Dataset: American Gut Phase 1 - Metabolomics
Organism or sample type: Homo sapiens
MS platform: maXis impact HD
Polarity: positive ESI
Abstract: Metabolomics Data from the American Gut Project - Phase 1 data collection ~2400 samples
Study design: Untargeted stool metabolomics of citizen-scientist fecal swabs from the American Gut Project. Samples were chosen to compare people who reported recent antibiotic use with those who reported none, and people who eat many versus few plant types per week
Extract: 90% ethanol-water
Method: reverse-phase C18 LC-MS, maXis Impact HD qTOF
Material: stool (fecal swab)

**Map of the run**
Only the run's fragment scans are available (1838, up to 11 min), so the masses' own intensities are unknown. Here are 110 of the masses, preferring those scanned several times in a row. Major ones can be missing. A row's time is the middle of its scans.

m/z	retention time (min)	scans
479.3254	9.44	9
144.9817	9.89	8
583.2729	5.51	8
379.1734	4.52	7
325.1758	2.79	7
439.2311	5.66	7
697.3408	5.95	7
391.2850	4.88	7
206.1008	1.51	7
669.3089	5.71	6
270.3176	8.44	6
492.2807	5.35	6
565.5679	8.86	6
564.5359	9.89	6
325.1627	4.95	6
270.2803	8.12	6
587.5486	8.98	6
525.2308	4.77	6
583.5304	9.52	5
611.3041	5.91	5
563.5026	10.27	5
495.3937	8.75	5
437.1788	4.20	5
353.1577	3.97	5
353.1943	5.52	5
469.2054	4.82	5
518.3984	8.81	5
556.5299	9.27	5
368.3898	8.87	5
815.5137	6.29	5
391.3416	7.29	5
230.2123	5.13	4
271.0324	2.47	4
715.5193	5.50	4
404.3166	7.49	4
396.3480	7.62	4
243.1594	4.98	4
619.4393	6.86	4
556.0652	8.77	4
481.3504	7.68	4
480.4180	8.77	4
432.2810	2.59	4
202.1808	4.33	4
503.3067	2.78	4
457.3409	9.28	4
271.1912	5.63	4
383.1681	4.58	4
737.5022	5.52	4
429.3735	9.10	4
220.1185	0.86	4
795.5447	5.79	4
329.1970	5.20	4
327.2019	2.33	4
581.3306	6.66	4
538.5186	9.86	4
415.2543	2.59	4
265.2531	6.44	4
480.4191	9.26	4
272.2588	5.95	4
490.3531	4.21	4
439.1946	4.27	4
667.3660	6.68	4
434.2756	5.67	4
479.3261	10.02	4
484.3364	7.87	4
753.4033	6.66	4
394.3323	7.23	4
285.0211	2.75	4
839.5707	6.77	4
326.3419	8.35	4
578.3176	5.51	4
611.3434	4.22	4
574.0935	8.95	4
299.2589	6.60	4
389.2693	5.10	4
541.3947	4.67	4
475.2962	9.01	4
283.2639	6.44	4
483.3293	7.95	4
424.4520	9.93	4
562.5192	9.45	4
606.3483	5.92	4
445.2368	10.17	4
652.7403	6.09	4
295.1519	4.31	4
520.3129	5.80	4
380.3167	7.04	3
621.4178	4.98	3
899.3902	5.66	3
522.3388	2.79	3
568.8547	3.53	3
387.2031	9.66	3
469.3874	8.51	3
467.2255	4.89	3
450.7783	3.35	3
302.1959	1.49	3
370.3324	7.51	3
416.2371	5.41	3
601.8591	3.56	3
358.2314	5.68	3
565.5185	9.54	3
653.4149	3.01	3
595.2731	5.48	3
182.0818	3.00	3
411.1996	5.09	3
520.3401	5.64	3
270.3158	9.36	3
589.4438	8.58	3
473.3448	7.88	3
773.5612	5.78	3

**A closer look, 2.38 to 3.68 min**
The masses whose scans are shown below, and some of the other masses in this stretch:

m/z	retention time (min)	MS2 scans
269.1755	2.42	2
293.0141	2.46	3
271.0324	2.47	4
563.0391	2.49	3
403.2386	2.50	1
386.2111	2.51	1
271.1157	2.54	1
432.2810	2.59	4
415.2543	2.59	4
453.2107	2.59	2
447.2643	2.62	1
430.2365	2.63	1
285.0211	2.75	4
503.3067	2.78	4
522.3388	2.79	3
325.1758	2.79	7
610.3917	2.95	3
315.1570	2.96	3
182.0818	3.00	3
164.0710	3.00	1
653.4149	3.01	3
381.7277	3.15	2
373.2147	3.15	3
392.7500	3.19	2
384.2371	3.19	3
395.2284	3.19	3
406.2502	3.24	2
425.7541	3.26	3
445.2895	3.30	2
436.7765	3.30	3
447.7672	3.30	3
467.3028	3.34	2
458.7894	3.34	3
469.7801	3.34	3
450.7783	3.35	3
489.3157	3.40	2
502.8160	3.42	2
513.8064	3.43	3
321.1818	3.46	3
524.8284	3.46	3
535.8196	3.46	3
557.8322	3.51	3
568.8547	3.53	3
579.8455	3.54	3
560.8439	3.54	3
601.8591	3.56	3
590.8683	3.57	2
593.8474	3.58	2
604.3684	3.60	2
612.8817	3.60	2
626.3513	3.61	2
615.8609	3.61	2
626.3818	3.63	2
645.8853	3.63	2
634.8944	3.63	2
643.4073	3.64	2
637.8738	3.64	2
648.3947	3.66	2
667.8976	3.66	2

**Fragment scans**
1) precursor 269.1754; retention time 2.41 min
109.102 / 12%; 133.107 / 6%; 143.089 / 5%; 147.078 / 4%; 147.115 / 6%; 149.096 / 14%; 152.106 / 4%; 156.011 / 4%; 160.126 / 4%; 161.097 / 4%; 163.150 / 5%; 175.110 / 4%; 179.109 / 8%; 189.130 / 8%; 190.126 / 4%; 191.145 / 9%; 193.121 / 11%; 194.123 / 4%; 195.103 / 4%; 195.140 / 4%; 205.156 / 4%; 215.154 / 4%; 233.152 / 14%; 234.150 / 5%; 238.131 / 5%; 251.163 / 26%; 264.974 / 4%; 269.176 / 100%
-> Ion formula probably C15H25O4+.

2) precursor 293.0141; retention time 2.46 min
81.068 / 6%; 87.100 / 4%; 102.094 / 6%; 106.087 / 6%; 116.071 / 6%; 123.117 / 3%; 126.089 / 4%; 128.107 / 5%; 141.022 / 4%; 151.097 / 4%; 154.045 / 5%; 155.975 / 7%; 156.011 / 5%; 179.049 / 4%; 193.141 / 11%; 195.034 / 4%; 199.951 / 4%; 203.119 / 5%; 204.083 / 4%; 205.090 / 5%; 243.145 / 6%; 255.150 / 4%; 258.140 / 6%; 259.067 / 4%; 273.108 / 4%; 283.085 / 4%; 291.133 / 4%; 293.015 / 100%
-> Ion formula probably C9H10N4NaO2S2+. This scan alone may not settle the call.

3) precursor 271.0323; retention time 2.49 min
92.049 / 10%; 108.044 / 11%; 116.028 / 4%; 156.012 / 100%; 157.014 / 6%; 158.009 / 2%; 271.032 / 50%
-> C9H10N4O2S2, seen as [M+H]+. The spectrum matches sulfamethizole, Cc1nnc(NS(=O)(=O)c2ccc(N)cc2)s1 (MSI level 2). (Benzenoids > Benzene and substituted derivatives).
Peak formulas, by exact mass: 271.032: C9H11N4O2S2+ (precursor) | 158.009: C6H8NS2+ | 156.012: C6H6NO2S+ | 116.028: C3H6N3S+ | 108.044: C6H6NO+ | 92.049: C6H6N+

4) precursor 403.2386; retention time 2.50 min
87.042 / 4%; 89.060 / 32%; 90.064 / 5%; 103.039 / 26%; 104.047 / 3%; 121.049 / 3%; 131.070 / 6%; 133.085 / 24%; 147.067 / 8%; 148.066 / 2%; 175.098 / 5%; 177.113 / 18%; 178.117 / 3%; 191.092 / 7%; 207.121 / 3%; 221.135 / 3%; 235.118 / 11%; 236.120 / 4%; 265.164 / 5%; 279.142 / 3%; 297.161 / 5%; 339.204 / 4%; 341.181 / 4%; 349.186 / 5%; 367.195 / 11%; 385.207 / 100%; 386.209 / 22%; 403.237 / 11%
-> Reads as magnesium adduct ion (MgC14H36N4O6Na+).

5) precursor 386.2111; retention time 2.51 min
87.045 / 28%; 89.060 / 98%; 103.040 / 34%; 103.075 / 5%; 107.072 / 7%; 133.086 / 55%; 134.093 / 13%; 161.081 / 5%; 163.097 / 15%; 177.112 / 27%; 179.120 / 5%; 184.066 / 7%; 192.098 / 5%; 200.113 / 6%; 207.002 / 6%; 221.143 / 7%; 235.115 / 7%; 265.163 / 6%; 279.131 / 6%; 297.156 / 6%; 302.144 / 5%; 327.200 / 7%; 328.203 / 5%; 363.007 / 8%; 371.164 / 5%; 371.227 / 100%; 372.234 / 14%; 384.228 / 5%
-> Reads as magnesium adduct ion (MgC13H34N2O9+). This scan alone may not settle the call.

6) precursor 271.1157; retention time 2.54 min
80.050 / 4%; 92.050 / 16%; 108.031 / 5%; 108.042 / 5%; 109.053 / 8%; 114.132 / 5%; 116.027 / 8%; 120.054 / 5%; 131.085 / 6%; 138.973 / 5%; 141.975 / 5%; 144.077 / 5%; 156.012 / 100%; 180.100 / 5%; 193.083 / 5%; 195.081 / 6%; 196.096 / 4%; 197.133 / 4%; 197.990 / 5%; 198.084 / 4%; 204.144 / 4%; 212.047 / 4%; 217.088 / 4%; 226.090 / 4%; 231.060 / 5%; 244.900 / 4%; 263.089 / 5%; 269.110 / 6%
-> By mass alone: 131.085 C10H11+, 92.050 C6H6N+. Formula: undetermined. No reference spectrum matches.

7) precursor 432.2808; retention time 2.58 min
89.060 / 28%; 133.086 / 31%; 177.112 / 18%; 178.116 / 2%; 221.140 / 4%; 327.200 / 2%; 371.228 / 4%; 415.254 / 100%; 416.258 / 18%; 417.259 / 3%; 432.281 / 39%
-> Likely Nonaethylene glycol, OCCOCCOCCOCCOCCOCCOCCOCCOCCO (C18H38O10, [M+NH4]+). Likely class: Organooxygen compounds.
Structure candidates for C18H38O10 [M+NH4]+, most likely first: Nonaethylene glycol, OCCOCCOCCOCCOCCOCCOCCOCCOCCO (0.87) | not listed (0.13)
Peak formulas, by exact mass: 432.281: C18H42NO10+ (precursor) | 415.254: C18H39O10+ | 177.112: C8H17O4+ | 133.086: C6H13O3+ | 89.060: C4H9O2+

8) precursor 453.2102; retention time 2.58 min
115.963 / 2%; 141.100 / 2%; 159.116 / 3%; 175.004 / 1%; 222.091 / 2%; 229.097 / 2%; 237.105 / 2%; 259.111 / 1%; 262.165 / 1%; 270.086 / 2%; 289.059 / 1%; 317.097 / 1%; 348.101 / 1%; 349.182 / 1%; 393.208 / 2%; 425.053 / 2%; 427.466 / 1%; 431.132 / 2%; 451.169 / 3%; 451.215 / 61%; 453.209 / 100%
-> Comes out with scan 7, and together they fit one molecule, C18H38O10, as [M+NH4]+ there and [M+K]+ here. So this ion is probably C18H38KO10+.

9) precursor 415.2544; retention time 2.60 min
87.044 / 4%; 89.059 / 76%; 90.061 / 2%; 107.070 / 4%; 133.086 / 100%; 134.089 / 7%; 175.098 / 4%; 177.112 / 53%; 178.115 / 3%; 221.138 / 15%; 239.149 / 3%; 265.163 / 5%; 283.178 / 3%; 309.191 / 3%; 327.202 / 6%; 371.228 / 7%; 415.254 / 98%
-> Elutes with scan 7, and the two masses fit one molecule, C18H38O10, as [M+NH4]+ there and [M+H]+ here. C18H38O10, seen as [M+H]+. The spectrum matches Nonaethylene glycol, OCCOCCOCCOCCOCCOCCOCCOCCOCCO (MSI level 2).
Peak formulas, by exact mass: 415.254: C18H39O10+ (precursor) | 371.228: C16H35O9+ | 327.202: C14H31O8+ | 309.191: C14H29O7+ | 239.149: C10H23O6+ | 221.138: C10H21O5+ | 177.112: C8H17O4+ | 133.086: C6H13O3+ | 107.070: C4H11O3+ | 89.059: C4H9O2+ | 87.044: C4H7O2+

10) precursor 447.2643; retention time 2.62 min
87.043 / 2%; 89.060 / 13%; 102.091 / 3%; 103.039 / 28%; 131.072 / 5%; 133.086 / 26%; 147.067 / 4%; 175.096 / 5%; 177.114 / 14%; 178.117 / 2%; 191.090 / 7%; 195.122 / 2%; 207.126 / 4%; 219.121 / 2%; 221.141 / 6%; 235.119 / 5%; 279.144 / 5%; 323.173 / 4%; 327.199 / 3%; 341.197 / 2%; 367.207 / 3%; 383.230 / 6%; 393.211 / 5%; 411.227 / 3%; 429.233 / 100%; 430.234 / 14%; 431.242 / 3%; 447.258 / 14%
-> By mass alone: 133.086 C6H13O3+, 103.039 C4H7O3+, 89.060 C4H9O2+. Possible markers: 133.086 (polyethylene glycol unit). Formula: undetermined. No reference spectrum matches.

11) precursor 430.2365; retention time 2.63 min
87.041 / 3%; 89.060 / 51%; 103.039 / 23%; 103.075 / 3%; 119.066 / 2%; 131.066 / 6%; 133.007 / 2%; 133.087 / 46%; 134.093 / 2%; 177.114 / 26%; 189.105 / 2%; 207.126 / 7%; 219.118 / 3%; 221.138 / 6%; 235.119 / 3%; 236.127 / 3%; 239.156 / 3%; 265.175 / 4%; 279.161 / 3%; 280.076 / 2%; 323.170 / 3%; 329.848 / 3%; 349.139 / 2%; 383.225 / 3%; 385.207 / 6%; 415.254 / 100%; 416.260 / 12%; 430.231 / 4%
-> By mass alone: 103.039 C4H7O3+, 89.060 C4H9O2+. Possible markers: 89.060 (polyethylene glycol unit). Formula: undetermined. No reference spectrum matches.

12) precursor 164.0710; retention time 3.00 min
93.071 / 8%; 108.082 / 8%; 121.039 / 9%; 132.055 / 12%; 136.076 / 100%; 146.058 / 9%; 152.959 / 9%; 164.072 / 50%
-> Likely formula C9H9NO2 ([M+H]+, ion C9H10NO2+). This scan alone may not settle the call.
Structure candidates for C9H9NO2 [M+H]+, most likely first: 1-(2-cyclopropylethynyl)pyrrolidine-2,5-dione, O=C1CCC(=O)N1C#CC1CC1 (0.14) | not listed (0.86)
Peak formulas, by exact mass: 164.072: C9H10NO2+ (precursor) | 136.076: C8H10NO+

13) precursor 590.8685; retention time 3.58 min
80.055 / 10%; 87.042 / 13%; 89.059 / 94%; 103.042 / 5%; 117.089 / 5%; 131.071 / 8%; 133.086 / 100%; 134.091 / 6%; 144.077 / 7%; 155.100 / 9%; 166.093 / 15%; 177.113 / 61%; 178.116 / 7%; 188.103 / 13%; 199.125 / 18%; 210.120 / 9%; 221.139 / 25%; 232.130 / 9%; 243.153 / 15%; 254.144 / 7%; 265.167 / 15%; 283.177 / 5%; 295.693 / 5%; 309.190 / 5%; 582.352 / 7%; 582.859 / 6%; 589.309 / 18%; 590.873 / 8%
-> By mass alone: 144.077 C5H10N3O2+, 133.086 C6H13O3+, 89.059 C4H9O2+. Possible markers: 133.086 (polyethylene glycol unit), 89.059 (polyethylene glycol unit). Formula: undetermined. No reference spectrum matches.

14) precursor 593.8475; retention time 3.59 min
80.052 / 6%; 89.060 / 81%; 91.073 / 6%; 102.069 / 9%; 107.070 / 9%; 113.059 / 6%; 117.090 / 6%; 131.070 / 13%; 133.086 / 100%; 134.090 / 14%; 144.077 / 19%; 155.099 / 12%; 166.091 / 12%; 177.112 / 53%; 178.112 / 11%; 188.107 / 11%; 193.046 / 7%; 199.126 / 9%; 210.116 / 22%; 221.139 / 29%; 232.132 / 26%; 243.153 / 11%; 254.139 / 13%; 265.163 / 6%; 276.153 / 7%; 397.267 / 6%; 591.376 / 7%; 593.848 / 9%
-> By mass alone: 144.077 C5H10N3O2+, 133.086 C6H13O3+, 107.070 C4H11O3+, 89.060 C4H9O2+. Possible markers: 133.086 (polyethylene glycol unit), 89.060 (polyethylene glycol unit). Formula: undetermined. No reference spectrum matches.

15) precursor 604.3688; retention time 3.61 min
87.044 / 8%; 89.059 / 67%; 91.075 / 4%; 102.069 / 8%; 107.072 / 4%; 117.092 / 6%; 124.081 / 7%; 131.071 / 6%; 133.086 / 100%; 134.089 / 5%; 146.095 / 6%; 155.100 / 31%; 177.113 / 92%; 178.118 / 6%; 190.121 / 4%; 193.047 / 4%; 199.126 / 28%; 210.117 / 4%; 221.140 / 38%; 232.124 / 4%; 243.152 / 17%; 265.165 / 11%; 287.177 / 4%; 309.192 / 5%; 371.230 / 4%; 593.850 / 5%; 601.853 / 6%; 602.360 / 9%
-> Ion formula probably C30H54NO11+. This scan alone may not settle the call.
Peak formulas, by exact mass: 265.165: C12H25O6+ | 177.113: C8H17O4+ | 133.086: C6H13O3+ | 131.071: C6H11O3+ | 91.075: C4H11O2+ | 89.059: C4H9O2+ | 87.044: C4H7O2+

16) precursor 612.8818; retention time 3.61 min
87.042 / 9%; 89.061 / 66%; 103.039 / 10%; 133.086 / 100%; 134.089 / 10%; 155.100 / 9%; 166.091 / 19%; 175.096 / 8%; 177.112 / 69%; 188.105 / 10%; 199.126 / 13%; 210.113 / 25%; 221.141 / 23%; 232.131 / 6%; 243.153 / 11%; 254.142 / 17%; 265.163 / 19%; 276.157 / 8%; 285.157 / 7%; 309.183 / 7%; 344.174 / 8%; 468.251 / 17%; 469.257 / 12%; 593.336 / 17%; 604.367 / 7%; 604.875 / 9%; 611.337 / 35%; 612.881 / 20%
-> By mass alone: 133.086 C6H13O3+, 103.039 C4H7O3+. Possible markers: 133.086 (polyethylene glycol unit). Formula: undetermined. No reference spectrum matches.

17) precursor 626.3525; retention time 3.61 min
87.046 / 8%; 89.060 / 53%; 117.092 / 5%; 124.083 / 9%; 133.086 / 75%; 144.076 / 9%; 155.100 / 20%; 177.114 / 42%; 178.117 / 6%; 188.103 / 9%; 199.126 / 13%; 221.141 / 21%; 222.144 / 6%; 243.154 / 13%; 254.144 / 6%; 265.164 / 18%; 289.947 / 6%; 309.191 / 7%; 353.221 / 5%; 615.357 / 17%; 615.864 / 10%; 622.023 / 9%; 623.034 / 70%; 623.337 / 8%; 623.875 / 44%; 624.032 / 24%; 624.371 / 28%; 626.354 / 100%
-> Ion formula probably C30H53NNaO11+. Another ion of the same compound would help confirm this.

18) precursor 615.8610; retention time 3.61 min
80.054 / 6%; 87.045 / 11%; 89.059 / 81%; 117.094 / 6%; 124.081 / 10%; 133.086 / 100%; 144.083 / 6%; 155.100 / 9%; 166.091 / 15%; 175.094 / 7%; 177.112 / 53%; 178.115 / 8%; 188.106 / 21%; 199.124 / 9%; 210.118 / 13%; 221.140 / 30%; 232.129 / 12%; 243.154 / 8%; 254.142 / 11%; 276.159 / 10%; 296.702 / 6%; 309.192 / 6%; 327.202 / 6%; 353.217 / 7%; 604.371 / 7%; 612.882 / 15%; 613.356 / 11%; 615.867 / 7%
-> By mass alone: 133.086 C6H13O3+, 89.059 C4H9O2+, 87.045 C4H7O2+. Possible markers: 133.086 (polyethylene glycol unit), 89.059 (polyethylene glycol unit). Formula: undetermined. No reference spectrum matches.

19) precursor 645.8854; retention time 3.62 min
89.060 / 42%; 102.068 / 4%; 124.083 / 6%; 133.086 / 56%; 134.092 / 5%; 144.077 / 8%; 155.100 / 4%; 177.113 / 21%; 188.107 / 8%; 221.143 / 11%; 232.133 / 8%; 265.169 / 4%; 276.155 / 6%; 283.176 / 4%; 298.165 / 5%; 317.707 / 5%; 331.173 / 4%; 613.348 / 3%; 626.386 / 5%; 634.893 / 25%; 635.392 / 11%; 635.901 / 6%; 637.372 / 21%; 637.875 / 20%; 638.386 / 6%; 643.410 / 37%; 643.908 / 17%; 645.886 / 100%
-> By mass alone: 133.086 C6H13O3+, 89.060 C4H9O2+. Possible markers: 133.086 (polyethylene glycol unit), 89.060 (polyethylene glycol unit). Formula: undetermined. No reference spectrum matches.

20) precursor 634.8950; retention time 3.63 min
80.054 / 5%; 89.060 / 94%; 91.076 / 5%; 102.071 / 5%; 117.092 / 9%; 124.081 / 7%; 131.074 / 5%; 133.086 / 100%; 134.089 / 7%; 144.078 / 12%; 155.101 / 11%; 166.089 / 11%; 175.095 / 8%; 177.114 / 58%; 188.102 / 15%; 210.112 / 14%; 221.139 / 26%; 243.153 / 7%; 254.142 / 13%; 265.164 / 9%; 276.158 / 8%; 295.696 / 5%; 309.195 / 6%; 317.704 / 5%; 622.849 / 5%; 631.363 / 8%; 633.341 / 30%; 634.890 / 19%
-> By mass alone: 133.086 C6H13O3+, 91.076 C4H11O2+, 89.060 C4H9O2+. Possible markers: 133.086 (polyethylene glycol unit), 89.060 (polyethylene glycol unit). Formula: undetermined. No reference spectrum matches.

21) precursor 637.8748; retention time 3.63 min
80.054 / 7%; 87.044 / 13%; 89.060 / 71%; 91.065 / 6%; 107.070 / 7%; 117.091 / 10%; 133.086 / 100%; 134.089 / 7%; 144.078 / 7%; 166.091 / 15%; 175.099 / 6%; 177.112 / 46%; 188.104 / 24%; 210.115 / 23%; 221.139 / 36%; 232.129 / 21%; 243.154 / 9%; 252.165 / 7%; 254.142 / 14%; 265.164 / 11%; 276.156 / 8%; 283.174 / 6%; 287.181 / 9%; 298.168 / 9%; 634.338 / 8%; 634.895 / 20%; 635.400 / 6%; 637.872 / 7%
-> By mass alone: 133.086 C6H13O3+, 117.091 C6H13O2+, 107.070 C4H11O3+, 89.060 C4H9O2+, 87.044 C4H7O2+. Possible markers: 133.086 (polyethylene glycol unit), 89.060 (polyethylene glycol unit). Formula: undetermined. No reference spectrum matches.

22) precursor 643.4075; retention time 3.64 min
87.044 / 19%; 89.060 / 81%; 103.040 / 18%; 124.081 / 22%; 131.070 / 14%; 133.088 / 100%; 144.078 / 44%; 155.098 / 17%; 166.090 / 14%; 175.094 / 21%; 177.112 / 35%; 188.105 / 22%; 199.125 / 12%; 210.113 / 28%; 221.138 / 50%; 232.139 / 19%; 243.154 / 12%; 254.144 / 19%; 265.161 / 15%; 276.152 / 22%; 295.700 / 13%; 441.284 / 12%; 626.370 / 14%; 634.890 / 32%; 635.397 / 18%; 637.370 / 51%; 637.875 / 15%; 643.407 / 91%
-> Ion formula probably C34H59O11+. This scan alone may not settle the call.

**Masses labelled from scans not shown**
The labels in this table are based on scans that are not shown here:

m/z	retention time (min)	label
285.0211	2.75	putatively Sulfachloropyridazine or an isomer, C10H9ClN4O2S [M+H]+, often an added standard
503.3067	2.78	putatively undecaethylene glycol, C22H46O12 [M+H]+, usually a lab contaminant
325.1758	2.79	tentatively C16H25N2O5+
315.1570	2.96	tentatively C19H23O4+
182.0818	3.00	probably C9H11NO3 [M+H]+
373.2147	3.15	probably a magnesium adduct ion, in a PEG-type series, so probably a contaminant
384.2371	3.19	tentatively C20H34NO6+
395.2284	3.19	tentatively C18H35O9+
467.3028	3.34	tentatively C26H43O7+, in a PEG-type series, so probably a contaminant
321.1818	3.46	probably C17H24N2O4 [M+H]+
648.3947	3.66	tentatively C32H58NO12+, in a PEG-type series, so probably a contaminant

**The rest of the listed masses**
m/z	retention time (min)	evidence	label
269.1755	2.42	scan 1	tentatively C15H25O4+
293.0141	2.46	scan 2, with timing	probably [M+Na]+ of the molecule that gives 271.0324 (putatively sulfamethizole), often an added standard
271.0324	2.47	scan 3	putatively sulfamethizole, C9H10N4O2S2 [M+H]+, often an added standard
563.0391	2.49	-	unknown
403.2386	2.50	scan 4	probably a magnesium adduct ion
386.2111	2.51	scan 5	probably a magnesium adduct ion
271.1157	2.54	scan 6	unknown
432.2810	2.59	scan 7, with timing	probably [M+NH4]+ of the molecule that gives 415.2543 (putatively Nonaethylene glycol), usually a lab contaminant
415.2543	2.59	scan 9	putatively Nonaethylene glycol, C18H38O10 [M+H]+, usually a lab contaminant
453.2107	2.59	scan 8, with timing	probably [M+K]+ of the molecule that gives 415.2543 (putatively Nonaethylene glycol), usually a lab contaminant
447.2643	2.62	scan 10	unknown
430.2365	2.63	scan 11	unknown
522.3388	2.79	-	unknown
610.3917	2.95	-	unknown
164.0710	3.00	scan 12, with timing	probably [M+H-H2O]+ of the molecule that gives 182.0818 (C9H11NO3)
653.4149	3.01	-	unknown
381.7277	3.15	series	probably an ethoxylated polymer, one of a series with steps of C2H4O
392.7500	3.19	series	probably an ethoxylated polymer, one of a series with steps of C2H4O
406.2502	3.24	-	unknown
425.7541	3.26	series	probably an ethoxylated polymer, one of a series with steps of C2H4O
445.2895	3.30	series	probably an ethoxylated polymer, one of a series with steps of C2H4O
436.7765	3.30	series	probably an ethoxylated polymer, one of a series with steps of C2H4O
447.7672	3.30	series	probably an ethoxylated polymer, one of a series with steps of C2H4O
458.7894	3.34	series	probably an ethoxylated polymer, one of a series with steps of C2H4O
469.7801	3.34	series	probably an ethoxylated polymer, one of a series with steps of C2H4O
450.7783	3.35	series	probably an ethoxylated polymer, one of a series with steps of C2H4O
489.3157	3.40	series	probably an ethoxylated polymer, one of a series with steps of C2H4O
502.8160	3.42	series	probably an ethoxylated polymer, one of a series with steps of C2H4O
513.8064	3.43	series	probably an ethoxylated polymer, one of a series with steps of C2H4O
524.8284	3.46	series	probably an ethoxylated polymer, one of a series with steps of C2H4O
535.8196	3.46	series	probably an ethoxylated polymer, one of a series with steps of C2H4O
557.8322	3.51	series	probably an ethoxylated polymer, one of a series with steps of C2H4O
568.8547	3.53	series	probably an ethoxylated polymer, one of a series with steps of C2H4O
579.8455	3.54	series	probably an ethoxylated polymer, one of a series with steps of C2H4O
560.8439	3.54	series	probably an ethoxylated polymer, one of a series with steps of C2H4O
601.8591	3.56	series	probably an ethoxylated polymer, one of a series with steps of C2H4O
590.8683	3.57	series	probably an ethoxylated polymer, one of a series with steps of C2H4O
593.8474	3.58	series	probably an ethoxylated polymer, one of a series with steps of C2H4O
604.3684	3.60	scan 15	tentatively C30H54NO11+, in a PEG-type series, so probably a contaminant
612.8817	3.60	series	probably an ethoxylated polymer, one of a series with steps of C2H4O
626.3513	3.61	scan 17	tentatively C30H53NNaO11+
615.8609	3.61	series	probably an ethoxylated polymer, one of a series with steps of C2H4O
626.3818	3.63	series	probably an ethoxylated polymer, one of a series with steps of C2H4O
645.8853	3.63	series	probably an ethoxylated polymer, one of a series with steps of C2H4O
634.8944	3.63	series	probably an ethoxylated polymer, one of a series with steps of C2H4O
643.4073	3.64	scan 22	tentatively C34H59O11+, in a PEG-type series, so probably a contaminant
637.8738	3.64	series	probably an ethoxylated polymer, one of a series with steps of C2H4O
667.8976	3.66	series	probably an ethoxylated polymer, one of a series with steps of C2H4O

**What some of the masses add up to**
- At 2.47 min, 2 masses probably come from one molecule, putatively sulfamethizole (C9H10N4O2S2), often an added standard: 271.0324 [M+H]+ and 293.0141 [M+Na]+.
- At 2.59 min, 3 masses probably come from one molecule, putatively Nonaethylene glycol (C18H38O10), usually a lab contaminant: 415.2543 [M+H]+, 432.2810 [M+NH4]+ and 453.2107 [M+K]+.
- At 3.00 min, 2 masses probably come from one molecule, C9H11NO3: 182.0818 [M+H]+ and 164.0710 [M+H-H2O]+.